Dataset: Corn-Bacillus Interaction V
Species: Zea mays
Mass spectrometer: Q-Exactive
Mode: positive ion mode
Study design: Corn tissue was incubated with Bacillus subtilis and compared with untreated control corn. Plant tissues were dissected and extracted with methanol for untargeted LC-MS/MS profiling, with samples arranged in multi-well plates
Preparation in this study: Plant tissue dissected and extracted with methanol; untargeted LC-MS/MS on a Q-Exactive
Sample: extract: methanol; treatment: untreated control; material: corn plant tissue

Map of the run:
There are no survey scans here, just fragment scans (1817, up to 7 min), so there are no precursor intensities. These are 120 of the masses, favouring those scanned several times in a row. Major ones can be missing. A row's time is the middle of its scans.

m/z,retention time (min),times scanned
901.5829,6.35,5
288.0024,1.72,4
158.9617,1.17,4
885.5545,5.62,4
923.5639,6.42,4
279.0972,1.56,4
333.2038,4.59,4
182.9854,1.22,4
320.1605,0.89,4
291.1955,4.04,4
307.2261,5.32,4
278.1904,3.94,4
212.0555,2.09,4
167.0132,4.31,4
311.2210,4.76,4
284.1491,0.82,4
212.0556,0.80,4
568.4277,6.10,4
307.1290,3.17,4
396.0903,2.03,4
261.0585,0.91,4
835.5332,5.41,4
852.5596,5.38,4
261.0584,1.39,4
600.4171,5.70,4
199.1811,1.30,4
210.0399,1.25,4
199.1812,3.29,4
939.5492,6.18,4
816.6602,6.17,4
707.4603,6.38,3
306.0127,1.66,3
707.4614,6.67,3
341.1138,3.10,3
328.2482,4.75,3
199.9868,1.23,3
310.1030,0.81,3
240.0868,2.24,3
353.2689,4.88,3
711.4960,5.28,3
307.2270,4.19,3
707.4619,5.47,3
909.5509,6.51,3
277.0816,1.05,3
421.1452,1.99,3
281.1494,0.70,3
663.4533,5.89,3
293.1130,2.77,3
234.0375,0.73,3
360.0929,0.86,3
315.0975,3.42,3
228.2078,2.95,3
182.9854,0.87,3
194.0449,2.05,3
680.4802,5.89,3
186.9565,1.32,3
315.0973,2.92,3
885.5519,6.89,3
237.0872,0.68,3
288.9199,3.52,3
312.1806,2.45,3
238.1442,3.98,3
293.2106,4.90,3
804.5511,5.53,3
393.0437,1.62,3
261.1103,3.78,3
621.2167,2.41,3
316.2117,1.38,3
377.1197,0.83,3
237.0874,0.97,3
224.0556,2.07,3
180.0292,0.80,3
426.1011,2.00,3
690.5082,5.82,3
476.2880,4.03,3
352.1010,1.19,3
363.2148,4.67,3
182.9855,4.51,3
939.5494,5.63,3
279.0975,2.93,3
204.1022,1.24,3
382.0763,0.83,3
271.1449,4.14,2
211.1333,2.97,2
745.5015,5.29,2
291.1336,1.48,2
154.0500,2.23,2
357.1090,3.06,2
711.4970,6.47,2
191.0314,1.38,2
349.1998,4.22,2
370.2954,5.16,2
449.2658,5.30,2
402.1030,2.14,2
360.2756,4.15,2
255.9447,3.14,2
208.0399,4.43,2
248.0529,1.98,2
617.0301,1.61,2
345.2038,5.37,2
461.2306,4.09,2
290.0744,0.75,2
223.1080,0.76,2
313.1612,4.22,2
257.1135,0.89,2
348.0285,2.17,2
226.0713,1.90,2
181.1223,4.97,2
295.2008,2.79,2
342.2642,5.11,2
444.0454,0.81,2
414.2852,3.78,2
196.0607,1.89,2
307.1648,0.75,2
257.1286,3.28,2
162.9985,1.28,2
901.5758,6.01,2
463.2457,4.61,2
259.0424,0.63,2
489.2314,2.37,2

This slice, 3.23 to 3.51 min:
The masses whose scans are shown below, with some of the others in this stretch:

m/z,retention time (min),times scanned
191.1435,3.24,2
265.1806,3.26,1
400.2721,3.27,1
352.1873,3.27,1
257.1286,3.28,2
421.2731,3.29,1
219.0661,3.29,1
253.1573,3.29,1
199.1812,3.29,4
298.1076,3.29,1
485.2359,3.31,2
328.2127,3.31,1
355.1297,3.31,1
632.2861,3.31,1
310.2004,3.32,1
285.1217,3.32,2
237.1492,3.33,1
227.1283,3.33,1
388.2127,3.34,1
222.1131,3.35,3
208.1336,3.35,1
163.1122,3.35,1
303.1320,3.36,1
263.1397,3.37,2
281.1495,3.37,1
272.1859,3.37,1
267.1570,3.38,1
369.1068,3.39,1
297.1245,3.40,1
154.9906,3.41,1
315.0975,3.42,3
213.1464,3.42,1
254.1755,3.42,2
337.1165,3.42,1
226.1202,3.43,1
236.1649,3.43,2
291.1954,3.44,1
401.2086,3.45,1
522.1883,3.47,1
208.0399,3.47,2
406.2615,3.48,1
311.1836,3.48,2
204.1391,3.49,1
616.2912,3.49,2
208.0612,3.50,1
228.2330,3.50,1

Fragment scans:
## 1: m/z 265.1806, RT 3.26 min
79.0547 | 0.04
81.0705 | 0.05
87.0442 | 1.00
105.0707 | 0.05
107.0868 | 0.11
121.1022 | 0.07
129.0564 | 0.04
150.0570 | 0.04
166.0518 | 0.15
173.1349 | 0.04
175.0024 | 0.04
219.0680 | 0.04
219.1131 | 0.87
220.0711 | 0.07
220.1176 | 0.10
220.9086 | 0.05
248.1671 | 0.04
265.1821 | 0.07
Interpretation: Best ion formula, uncertain: C16H25O3+. A better scan would help confirm this.

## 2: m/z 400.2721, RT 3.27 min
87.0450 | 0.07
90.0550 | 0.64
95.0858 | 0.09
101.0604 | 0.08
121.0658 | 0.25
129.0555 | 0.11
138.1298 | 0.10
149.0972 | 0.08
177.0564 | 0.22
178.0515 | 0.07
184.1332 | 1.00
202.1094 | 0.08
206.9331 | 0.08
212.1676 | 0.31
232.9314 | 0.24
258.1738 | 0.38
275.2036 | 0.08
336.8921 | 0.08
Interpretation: Best ion formula, uncertain: C21H38NO6+. A better scan would help confirm this. Estimated probability 0.67.
Assigned peaks: 87.0450 C4H7O2+; 90.0550 C3H8NO2+; 95.0858 C7H11+; 101.0604 C5H9O2+; 129.0555 C6H9O3+; 184.1332 C10H18NO2+

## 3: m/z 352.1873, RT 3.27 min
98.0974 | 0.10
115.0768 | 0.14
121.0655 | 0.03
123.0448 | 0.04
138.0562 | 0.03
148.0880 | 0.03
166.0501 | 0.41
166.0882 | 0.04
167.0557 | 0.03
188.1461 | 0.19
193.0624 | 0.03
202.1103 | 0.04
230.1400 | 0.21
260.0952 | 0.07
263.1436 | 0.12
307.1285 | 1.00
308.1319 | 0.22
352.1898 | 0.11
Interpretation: Ranked ion formulas (unconfirmed): C17H26N3O5+, score 0.08. Losses from the precursor: C2H7N to 307.1285.

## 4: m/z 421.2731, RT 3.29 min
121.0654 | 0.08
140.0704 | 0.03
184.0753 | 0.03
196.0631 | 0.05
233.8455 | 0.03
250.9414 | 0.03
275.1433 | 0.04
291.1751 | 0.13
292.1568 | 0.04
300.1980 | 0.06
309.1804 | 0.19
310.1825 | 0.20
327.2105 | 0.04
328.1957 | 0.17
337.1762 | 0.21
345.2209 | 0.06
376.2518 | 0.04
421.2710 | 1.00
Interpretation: Losses from the precursor: CH3NO to 376.2518. Small ions: 121.0654 C8H9O+.

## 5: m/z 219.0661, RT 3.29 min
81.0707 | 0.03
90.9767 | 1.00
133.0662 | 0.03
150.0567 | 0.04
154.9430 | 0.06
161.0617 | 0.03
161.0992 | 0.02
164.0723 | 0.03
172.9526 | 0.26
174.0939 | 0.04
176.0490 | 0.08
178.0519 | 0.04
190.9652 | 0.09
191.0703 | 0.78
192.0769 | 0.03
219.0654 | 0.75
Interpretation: The ion is C12H11O4+. A better scan would help confirm this.

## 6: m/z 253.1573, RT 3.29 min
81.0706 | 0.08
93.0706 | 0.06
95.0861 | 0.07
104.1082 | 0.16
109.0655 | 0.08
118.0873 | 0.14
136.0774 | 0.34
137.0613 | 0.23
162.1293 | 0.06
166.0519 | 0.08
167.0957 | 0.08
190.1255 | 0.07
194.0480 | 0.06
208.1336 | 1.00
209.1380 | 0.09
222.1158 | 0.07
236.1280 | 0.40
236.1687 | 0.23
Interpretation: Small ions: 109.0655 C7H9O+, 95.0861 C7H11+, 93.0706 C7H9+, 81.0706 C6H9+.

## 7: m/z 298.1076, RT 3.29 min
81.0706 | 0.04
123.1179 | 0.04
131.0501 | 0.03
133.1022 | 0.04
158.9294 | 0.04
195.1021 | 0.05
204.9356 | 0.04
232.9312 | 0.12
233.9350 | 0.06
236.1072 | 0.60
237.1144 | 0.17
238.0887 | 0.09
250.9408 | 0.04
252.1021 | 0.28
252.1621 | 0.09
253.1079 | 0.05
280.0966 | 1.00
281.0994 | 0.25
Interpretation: Best ion formula, uncertain: C17H16NO4+. Estimated probability 0.57.
Assigned peaks: 236.1072 C16H14NO+ (loss of CH2O3); 237.1144 C16H15NO+•; 252.1021 C16H14NO2+ (loss of CH2O2); 280.0966 C17H14NO3+ (loss of H2O)

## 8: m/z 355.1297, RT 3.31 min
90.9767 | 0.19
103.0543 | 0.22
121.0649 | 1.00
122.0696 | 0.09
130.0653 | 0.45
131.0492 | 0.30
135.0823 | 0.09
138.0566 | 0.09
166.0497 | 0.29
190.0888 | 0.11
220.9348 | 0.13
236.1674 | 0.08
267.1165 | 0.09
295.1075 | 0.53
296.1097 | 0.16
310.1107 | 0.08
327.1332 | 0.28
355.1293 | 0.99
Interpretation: Best ion formula, uncertain: C19H19N2O5+. Estimated probability 0.51.
Assigned peaks: 103.0543 C8H7+; 121.0649 C8H9O+; 130.0653 C9H8N+; 131.0492 C9H7O+; 166.0497 C8H8NO3+; 295.1075 C17H15N2O3+ (loss of C2H4O2); 327.1332 C18H19N2O4+ (loss of CO); 355.1293 C19H19N2O5+ precursor

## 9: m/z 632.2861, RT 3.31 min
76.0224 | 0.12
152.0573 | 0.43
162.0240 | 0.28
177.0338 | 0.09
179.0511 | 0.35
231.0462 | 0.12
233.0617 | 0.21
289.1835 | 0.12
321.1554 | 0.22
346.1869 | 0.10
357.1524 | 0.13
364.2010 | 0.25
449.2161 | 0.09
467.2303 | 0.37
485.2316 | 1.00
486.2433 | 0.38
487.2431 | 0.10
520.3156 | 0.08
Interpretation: C28H46N3O11S+; most likely C28H45N3O11S as [M+H]+. No structure assigned. A better scan would help confirm this. Estimated probability 0.79.
Assigned peaks: 76.0224 C2H6NS+; 152.0573 C7H8N2O2+•; 162.0240 C8H6N2S+•; 179.0511 C8H9N3S+•; 233.0617 C4H13N2O9+; 289.1835 C15H29O3S+; 321.1554 C14H25O8+; 346.1869 C16H28NO7+; 485.2316 C23H37N2O7S+; 487.2431 C26H35N2O7+

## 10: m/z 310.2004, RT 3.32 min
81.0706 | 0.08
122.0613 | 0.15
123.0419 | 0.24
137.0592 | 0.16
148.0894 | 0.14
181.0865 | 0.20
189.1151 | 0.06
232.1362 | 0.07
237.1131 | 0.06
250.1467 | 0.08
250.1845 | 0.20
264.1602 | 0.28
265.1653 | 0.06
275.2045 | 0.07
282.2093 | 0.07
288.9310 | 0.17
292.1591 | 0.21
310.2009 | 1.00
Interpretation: Best ion formula, uncertain: C17H28NO4+. A better scan would help confirm this.

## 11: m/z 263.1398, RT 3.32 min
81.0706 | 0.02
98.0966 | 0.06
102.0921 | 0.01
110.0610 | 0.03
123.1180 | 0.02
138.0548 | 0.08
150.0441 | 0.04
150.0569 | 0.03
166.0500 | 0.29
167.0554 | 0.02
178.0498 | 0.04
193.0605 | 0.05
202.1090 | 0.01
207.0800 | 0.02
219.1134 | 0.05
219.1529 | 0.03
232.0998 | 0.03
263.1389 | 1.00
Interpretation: C14H19N2O3+; most likely C14H18N2O3 as [M+H]+. No structure assigned. Estimated probability 0.88. Likely class: Benzodiazepines.
Assigned peaks: 81.0706 C6H9+; 98.0966 C6H12N+; 110.0610 C6H8NO+; 138.0548 C7H8NO2+; 166.0500 C8H8NO3+ (loss of C6H11N); 178.0498 C9H8NO3+ (loss of C5H11N); 193.0605 C9H9N2O3+ (loss of C5H10); 219.1134 C12H15N2O2+ (loss of C2H4O); 263.1389 C14H19N2O3+ precursor

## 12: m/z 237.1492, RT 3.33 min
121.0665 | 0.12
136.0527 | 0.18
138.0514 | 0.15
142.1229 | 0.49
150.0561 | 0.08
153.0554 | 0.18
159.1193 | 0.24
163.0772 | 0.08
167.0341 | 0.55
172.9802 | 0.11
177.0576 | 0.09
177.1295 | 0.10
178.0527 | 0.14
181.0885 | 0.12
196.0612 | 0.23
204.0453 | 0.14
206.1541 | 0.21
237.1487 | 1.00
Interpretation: The ion is C14H21O3+. A better scan would help confirm this. Much of the strong signal is not assigned to this ion.

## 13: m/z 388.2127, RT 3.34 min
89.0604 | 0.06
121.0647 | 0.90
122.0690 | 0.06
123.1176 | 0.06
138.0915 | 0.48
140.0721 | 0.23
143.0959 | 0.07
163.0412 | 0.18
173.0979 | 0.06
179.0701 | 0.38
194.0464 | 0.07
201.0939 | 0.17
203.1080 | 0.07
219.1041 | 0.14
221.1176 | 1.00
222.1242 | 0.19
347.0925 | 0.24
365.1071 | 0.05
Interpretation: Best ion formula, uncertain: C22H30NO5+. Estimated probability 0.64.
Assigned peaks: 121.0647 C8H9O+; 123.1176 C9H15+; 138.0915 C8H12NO+; 179.0701 C10H11O3+; 221.1176 C13H17O3+; 222.1242 C13H18O3+•

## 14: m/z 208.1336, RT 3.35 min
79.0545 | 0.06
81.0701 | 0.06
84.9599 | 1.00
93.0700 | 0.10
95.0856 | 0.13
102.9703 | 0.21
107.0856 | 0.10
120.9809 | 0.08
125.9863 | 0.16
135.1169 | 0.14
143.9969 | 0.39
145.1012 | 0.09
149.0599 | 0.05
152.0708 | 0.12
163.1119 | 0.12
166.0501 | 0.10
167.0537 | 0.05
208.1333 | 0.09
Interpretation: Best ion formula, uncertain: C12H18NO2+. This spectrum alone may not be enough to confirm it. Much of the strong signal is not assigned to this ion.

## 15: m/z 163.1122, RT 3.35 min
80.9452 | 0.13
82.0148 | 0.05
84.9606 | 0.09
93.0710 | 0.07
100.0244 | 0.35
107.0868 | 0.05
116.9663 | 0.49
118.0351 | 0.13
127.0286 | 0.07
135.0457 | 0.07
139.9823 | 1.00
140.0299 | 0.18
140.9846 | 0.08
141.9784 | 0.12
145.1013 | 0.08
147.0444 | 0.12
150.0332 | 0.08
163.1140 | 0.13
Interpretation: The ion is C11H15O+. Possibly formed in the source. Much of the strong signal is not assigned to this ion.

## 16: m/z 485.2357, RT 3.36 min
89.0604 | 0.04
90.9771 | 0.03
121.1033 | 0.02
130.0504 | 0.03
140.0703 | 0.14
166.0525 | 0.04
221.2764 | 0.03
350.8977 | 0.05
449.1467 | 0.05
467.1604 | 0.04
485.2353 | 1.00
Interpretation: Small ions: 130.0504 C5H8NO3+, 89.0604 C4H9O2+.

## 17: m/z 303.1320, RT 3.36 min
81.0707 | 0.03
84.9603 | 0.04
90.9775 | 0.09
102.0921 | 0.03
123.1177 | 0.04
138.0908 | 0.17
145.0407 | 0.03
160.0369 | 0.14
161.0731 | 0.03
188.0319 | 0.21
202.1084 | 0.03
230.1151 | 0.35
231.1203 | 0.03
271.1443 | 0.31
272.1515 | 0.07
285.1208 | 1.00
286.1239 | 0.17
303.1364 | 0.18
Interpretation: C14H20N2NaO4+; most likely C14H20N2O4 as [M+Na]+. No structure assigned. This ion alone may not settle the call. Estimated probability 0.81.
Assigned peaks: 138.0908 C8H12NO+; 160.0369 C7H7NNaO2+; 188.0319 C8H7NNaO3+; 230.1151 C12H17NNaO2+ (loss of C2H3NO2); 285.1208 C14H18N2NaO3+ (loss of H2O)

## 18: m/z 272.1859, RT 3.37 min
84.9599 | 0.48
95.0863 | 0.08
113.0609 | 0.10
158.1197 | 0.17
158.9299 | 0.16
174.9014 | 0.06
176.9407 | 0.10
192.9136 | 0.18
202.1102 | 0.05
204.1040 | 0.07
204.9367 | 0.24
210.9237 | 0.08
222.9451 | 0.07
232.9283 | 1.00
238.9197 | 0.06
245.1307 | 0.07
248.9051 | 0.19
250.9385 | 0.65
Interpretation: Reads as inorganic or metal-containing ion. Estimated probability 0.80.

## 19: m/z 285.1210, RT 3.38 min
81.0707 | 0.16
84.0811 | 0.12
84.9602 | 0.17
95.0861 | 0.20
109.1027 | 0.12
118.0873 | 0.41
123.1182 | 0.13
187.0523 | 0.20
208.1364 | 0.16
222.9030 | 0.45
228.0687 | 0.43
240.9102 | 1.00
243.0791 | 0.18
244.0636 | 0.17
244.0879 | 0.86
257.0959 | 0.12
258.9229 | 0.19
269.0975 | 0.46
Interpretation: Appears at about the same time as scan 11, and together they fit one molecule, C14H18N2O3, as [M+H]+ there and [M+Na]+ here. Without that clue: Small ions: 95.0861 C7H11+, 84.0811 C5H10N+, 81.0707 C6H9+.

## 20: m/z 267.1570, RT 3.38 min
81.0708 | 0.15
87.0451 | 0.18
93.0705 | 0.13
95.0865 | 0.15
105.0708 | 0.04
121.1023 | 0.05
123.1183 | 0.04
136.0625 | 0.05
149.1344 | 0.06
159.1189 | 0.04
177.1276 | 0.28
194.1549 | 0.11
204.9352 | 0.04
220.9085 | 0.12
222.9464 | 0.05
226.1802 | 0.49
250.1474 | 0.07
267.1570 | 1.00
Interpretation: Best ion formula, uncertain: C13H24NaO4+.

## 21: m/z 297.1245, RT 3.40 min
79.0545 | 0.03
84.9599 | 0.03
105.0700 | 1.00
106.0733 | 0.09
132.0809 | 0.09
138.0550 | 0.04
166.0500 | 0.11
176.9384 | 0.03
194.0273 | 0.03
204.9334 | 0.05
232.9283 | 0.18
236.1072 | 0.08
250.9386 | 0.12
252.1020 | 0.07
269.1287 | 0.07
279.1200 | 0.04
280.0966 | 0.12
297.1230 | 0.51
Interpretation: Best ion formula, uncertain: C17H17N2O3+. Estimated probability 0.83.
Assigned peaks: 105.0700 C8H9+; 132.0809 C9H10N+; 166.0500 C8H8NO3+; 236.1072 C16H14NO+ (loss of CH3NO2); 252.1020 C16H14NO2+ (loss of CH3NO); 269.1287 C16H17N2O2+ (loss of CO); 280.0966 C17H14NO3+ (loss of NH3); 297.1230 C17H17N2O3+ precursor
Candidates, with the chance of each: CCc1cc(=O)oc2nc(CCc3ccccc3)[nH]c(=O)c12 as [M+H]+: 0.05; COc1cc2c(cc1O)N=CC1CC3C=CC=CC3N1C2=O as [M+H]+: 0.04; O=C(O)C1=CC(=CC=NCCc2ccccc2)CC(C(=O)O)N1 as [M+H-H2O]+: 0.04; other: 0.87

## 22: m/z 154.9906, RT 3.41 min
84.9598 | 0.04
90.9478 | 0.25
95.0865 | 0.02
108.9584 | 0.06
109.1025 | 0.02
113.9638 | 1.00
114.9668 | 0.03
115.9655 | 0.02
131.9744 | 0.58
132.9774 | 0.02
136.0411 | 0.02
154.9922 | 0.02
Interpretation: Reads as inorganic or metal-containing ion. Estimated probability 0.80.

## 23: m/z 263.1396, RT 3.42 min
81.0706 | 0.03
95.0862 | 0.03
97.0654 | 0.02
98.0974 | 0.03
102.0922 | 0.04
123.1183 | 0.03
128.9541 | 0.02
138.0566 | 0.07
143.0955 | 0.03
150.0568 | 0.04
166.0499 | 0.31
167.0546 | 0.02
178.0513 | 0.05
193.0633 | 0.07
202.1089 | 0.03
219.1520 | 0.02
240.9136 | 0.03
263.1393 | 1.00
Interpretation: Best ion formula, uncertain: C14H19N2O3+. A better scan would help confirm this. Estimated probability 0.76.
Assigned peaks: 81.0706 C6H9+; 95.0862 C7H11+; 97.0654 C6H9O+; 98.0974 C6H12N+; 102.0922 C5H12NO+; 166.0499 C8H8NO3+ (loss of C6H11N); 263.1393 C14H19N2O3+ precursor
Candidates for C14H18N2O3 [M+H]+, with the chance of each: Methohexital, C=CCC1(C(C)C#CCC)C(=O)NC(=O)N(C)C1=O: 0.35; other: 0.65

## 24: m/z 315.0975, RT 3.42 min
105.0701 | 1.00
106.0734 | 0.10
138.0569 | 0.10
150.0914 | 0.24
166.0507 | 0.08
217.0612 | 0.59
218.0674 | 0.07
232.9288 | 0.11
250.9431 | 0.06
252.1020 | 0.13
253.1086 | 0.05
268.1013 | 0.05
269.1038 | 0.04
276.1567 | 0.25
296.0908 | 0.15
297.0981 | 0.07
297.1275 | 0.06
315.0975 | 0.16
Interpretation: Ranked ion formulas (unconfirmed): C16H15N2O5+, score 0.62. Top candidate: [M+H]+ of C16H14N2O5. If C16H15N2O5+: fragments: 217.0612 C11H9N2O3+, 166.0507 C8H8NO3+, 105.0701 C8H9+.

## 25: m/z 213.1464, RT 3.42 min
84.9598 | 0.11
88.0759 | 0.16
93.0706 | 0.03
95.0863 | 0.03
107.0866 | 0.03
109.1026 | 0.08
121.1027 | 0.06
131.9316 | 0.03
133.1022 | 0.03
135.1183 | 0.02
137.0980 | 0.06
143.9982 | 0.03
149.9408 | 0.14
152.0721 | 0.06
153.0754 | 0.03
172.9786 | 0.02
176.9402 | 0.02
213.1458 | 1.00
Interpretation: No confident match or formula.

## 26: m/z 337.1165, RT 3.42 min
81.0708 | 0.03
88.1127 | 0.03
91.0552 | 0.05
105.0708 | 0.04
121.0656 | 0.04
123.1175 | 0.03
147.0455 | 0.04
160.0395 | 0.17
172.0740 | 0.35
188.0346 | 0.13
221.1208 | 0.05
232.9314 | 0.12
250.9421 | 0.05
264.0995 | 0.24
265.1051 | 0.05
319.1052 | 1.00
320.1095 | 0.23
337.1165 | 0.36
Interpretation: C17H18N2NaO4+; most likely C17H18N2O4 as [M+Na]+. No structure assigned. Estimated probability 0.78.
Assigned peaks: 91.0552 C7H7+; 160.0395 C9H6NO2+; 172.0740 C9H11NNaO+; 188.0346 C10H6NO3+; 264.0995 C15H15NNaO2+ (loss of C2H3NO2); 319.1052 C17H16N2NaO3+ (loss of H2O); 337.1165 C17H18N2NaO4+ precursor

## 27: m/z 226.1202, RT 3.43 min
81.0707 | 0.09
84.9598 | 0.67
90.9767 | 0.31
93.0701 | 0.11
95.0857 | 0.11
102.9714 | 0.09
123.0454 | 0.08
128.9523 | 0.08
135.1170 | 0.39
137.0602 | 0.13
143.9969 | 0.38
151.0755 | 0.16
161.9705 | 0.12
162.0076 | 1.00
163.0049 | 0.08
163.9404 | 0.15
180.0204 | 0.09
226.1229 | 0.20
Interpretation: Small ions: 135.1170 C10H15+, 95.0857 C7H11+, 93.0701 C7H9+, 81.0707 C6H9+.

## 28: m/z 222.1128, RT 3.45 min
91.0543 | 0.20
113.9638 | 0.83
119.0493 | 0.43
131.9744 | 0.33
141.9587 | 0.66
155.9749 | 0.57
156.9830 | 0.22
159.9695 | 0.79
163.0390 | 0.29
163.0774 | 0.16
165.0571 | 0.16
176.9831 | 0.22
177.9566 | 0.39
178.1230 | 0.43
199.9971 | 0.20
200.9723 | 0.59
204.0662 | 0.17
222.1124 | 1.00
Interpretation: The ion is C12H16NO3+. A better scan would help confirm this. Much of the strong signal is not assigned to this ion.

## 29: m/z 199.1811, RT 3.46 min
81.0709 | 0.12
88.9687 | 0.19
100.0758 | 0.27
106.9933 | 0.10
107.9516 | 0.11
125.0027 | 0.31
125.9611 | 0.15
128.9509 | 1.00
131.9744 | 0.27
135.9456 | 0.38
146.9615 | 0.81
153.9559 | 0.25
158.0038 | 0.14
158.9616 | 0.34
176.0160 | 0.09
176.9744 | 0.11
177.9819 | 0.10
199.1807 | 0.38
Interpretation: Best ion formula, uncertain: C11H23N2O+. This spectrum alone may not be enough to confirm it. Much of the strong signal is not assigned to this ion.

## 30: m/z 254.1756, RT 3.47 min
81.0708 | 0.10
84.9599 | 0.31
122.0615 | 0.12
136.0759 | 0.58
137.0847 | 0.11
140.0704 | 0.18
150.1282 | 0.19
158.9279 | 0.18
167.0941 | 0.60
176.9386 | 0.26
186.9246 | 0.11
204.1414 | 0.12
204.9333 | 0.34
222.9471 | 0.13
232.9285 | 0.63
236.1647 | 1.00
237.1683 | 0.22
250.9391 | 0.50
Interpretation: The ion is C14H24NO3+. This ion alone may not settle the call.

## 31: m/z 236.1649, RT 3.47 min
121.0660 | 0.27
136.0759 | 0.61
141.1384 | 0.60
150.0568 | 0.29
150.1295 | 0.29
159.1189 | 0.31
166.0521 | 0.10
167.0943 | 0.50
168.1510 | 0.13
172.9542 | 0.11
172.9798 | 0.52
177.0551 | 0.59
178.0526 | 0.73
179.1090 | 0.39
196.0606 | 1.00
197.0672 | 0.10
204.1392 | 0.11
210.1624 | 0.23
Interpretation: Losses from the precursor: CH4O to 204.1392. Small ions: 141.1384 C8H17N2+, 136.0759 C8H10NO+.

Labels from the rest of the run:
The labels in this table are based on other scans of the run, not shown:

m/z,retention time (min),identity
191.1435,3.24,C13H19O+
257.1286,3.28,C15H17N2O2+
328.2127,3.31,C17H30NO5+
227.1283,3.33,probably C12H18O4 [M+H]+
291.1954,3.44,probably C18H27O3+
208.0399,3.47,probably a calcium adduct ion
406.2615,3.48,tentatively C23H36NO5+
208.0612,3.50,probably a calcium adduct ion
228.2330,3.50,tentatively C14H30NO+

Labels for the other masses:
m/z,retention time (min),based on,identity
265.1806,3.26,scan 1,tentatively C16H25O3+
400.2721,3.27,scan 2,tentatively C21H38NO6+
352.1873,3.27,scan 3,unknown
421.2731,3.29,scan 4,unknown
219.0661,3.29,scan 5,probably C12H11O4+
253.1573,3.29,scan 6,unknown
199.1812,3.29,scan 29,tentatively C11H23N2O+ (the spectrum may be mixed)
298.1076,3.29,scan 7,tentatively C17H16NO4+
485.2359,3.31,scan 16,unknown
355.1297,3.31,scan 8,tentatively C19H19N2O5+
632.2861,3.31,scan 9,probably C28H45N3O11S [M+H]+
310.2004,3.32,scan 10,tentatively C17H28NO4+
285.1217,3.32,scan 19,unknown
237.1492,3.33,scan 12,probably C14H21O3+ (the spectrum may be mixed)
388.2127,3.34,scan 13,tentatively C22H30NO5+
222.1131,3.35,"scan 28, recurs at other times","probably C12H16NO3+ (the spectrum may be mixed) (perhaps background, or a peak's tail)"
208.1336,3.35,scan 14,tentatively C12H18NO2+ (the spectrum may be mixed)
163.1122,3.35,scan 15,probably C11H15O+ (the spectrum may be mixed)
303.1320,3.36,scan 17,probably C14H20N2O4 [M+Na]+
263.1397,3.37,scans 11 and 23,probably C14H18N2O3 [M+H]+
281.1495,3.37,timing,probably [M+H]+ of the molecule that gives 303.1320 (C14H20N2O4)
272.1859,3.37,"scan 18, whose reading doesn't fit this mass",unknown
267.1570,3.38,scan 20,tentatively C13H24NaO4+
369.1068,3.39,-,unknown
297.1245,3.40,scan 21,tentatively C17H17N2O3+
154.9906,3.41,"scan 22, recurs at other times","probably an inorganic or metal-containing ion (perhaps background, or a peak's tail)"
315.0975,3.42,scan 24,unknown
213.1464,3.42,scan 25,unknown
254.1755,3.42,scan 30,probably C14H24NO3+
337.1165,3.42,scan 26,probably C17H18N2O4 [M+Na]+
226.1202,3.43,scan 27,unknown
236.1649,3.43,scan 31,unknown
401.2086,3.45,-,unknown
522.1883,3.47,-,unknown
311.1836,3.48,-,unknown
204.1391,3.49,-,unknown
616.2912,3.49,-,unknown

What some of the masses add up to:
- At 3.36 min, 2 masses probably come from one molecule, C14H20N2O4: 303.1320 [M+Na]+ and 281.1495 [M+H]+.